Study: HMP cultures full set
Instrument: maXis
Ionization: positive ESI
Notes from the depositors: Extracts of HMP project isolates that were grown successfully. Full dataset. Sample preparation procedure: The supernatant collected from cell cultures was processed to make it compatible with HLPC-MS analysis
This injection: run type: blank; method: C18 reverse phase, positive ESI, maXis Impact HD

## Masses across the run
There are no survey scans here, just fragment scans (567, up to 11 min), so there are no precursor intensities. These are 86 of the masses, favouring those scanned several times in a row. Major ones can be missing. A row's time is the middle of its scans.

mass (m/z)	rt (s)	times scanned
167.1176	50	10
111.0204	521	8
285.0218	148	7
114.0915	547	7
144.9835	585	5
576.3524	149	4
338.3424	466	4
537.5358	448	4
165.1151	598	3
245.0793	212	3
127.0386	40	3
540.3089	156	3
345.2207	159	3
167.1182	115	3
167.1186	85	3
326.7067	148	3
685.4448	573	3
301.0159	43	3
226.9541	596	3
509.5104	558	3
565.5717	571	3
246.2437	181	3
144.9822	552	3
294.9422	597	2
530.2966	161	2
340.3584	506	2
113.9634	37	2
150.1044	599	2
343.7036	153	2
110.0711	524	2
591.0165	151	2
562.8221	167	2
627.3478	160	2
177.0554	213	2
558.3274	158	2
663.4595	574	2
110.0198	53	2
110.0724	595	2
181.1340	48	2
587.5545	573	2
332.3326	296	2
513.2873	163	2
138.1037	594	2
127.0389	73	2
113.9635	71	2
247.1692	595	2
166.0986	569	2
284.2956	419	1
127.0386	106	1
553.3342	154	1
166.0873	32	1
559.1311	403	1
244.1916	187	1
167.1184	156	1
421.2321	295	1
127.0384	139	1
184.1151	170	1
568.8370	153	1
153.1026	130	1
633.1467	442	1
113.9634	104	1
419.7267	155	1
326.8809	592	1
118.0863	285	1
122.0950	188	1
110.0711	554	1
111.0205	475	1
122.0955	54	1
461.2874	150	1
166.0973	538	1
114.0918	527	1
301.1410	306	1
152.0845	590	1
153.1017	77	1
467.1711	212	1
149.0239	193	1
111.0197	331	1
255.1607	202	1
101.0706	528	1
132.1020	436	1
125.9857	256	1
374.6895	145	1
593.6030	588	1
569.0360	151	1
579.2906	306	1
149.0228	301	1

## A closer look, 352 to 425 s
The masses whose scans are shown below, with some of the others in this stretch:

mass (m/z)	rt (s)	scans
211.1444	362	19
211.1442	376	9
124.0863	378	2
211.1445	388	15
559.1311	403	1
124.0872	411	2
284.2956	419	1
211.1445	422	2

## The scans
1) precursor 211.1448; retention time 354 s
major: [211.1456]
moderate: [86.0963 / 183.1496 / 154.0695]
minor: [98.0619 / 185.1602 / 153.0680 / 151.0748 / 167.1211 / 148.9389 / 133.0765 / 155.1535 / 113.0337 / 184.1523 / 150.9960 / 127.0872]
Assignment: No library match. No confident formula. Precursor loses CO to 183.1496. By mass alone: 155.1535 C9H19N2+, 127.0872 C6H11N2O+, 113.0337 C4H5N2O2+, 86.0963 C5H12N+.

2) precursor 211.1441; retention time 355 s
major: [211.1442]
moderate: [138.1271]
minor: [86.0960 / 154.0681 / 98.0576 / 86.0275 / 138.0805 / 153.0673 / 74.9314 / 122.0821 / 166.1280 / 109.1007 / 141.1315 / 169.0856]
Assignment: Tentatively Cyclo(proline-leucine), CC(C)CC1NC(=O)C2CCCN2C1=O or a related isomer (C11H18N2O2, [M+H]+).

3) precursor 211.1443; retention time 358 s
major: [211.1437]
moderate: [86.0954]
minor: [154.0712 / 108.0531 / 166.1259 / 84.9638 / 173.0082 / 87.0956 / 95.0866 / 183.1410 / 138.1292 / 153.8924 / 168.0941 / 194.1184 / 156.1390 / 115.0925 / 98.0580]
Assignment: Ion formula probably C11H19N2O2+.

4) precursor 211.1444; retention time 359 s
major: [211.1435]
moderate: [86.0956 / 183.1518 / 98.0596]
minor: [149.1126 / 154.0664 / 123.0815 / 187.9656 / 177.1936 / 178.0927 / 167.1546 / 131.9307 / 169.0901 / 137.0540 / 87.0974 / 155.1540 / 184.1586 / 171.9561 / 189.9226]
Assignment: Ion formula C11H19N2O2+; adduct and structure open.

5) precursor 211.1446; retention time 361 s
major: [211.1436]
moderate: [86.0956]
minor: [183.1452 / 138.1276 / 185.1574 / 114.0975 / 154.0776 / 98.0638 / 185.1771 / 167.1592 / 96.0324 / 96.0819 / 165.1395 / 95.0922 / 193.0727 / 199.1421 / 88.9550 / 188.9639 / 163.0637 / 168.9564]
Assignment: Ion formula probably C11H19N2O2+.

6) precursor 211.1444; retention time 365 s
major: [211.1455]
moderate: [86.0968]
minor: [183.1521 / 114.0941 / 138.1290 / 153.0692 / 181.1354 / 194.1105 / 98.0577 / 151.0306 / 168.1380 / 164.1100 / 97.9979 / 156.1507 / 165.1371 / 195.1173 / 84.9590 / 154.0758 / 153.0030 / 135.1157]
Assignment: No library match. No confident formula. Precursor loses HNCO to 168.1380. By mass alone: 86.0968 C5H12N+.

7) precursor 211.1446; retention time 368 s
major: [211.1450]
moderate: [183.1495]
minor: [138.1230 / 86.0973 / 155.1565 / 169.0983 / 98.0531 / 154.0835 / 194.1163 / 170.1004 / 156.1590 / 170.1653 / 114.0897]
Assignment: Likely formula C11H18N2O2 ([M+H]+, ion C11H19N2O2+).

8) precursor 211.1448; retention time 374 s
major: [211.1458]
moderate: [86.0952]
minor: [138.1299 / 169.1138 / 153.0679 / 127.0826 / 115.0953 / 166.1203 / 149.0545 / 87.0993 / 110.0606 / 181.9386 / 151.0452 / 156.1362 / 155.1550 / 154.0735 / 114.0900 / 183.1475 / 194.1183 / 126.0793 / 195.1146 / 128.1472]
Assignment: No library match. Formula candidates: C11H19N2O2+, score 0.73. The first would be C11H18N2O2 as [M+H]+. Assuming C11H19N2O2+: assigned product ions: 194.1183 C11H16NO2+, 183.1475 C10H19N2O+, 155.1550 C9H19N2+, 114.0900 C6H12NO+, 110.0606 C6H8NO+, 86.0952 C5H12N+. Precursor loses NH3 to 194.1183.

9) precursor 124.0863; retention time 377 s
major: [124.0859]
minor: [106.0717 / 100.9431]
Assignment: Ion formula C6H10N3+; adduct and structure open. This scan alone may not settle the call.

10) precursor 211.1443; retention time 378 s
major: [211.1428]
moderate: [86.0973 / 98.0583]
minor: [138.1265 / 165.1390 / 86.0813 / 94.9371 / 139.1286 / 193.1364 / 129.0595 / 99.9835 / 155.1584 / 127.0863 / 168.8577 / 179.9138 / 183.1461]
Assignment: Ion formula C11H19N2O2+; adduct and structure open.

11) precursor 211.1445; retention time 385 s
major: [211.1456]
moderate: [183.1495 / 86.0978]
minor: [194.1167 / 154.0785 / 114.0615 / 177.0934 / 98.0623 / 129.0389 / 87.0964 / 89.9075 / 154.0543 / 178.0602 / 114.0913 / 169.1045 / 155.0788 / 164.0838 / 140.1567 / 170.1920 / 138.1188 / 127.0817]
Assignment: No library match. No confident formula. Precursor loses NH3 to 194.1167, CO to 183.1495.

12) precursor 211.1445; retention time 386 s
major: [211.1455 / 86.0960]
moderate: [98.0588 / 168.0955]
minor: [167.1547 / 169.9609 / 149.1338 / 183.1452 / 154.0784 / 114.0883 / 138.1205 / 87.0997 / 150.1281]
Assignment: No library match. No confident formula. Precursor loses CO2 to 167.1547. By mass alone: 167.1547 C10H19N2+, 150.1281 C10H16N+, 86.0960 C5H12N+.

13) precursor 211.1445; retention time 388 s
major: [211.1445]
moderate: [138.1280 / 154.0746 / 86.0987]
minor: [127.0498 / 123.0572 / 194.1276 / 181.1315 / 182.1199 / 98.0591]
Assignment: Tentatively Cyclo(proline-leucine), CC(C)CC1NC(=O)C2CCCN2C1=O or a related isomer (C11H18N2O2, [M+H]+).

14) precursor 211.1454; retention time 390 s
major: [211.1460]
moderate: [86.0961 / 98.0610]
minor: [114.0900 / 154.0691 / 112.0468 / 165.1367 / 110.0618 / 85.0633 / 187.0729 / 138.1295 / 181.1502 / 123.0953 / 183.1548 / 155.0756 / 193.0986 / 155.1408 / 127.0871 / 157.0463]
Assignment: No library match. No confident formula. By mass alone: 127.0871 C6H11N2O+, 98.0610 C5H8NO+, 86.0961 C5H12N+.

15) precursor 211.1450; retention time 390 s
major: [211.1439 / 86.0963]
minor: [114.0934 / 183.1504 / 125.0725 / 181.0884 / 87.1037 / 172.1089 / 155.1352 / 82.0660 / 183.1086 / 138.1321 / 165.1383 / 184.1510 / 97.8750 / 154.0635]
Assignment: Likely formula C11H18N2O2 ([M+H]+, ion C11H19N2O2+). Estimated probability 0.80.
Structure candidates for C11H18N2O2 [M+H]+, most likely first:
  30% Cyclo(proline-leucine), CC(C)CC1NC(=O)C2CCCN2C1=O
  6% CCCCC1NC(=O)C2CCCN2C1=O
  64% none of these
Peaks:
  m/z 82.0660 C5H8N+
  m/z 86.0963 C5H12N+
  m/z 165.1383 C10H17N2+ (loss of CH2O2)
  m/z 211.1439 precursor

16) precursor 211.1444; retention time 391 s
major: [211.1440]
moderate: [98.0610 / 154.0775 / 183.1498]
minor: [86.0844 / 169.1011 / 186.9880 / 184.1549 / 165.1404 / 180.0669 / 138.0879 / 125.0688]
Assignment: Likely formula C11H18N2O2 ([M+H]+, ion C11H19N2O2+).

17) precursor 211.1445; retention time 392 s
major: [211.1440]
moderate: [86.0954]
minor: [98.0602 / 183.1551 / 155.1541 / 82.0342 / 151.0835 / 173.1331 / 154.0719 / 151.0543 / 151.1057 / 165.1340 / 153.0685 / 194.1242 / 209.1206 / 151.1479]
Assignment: Likely formula C11H18N2O2 ([M+H]+, ion C11H19N2O2+).

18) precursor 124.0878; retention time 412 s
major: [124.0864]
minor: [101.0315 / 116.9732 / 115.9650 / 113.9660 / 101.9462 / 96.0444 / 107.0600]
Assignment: Ion formula probably C6H10N3+. This scan alone may not settle the call.

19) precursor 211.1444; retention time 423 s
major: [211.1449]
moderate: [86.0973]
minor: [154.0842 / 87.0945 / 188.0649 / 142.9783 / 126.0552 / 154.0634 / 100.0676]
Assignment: Likely formula C11H18N2O2 ([M+H]+, ion C11H19N2O2+). Estimated probability 0.89.
Peaks:
  m/z 86.0973 C5H12N+
  m/z 126.0552 C6H8NO2+ (loss of C5H11N)
  m/z 211.1449 precursor

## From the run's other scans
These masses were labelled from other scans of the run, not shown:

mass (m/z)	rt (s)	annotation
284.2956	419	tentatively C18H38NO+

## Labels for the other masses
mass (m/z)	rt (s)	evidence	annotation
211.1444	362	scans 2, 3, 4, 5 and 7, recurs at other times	tentatively Cyclo(proline-leucine) or an isomer, C11H18N2O2 [M+H]+ (perhaps background, or a peak's tail)
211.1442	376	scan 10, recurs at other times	probably C11H19N2O2+ (perhaps background, or a peak's tail)
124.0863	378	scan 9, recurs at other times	probably C6H10N3+ (perhaps background, or a peak's tail)
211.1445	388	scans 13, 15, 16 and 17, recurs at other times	tentatively Cyclo(proline-leucine) or an isomer, C11H18N2O2 [M+H]+ (perhaps background, or a peak's tail)
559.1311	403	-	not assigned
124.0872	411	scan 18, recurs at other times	tentatively C6H10N3+ (perhaps background, or a peak's tail)
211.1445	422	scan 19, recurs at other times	probably C11H18N2O2 [M+H]+ (perhaps background, or a peak's tail)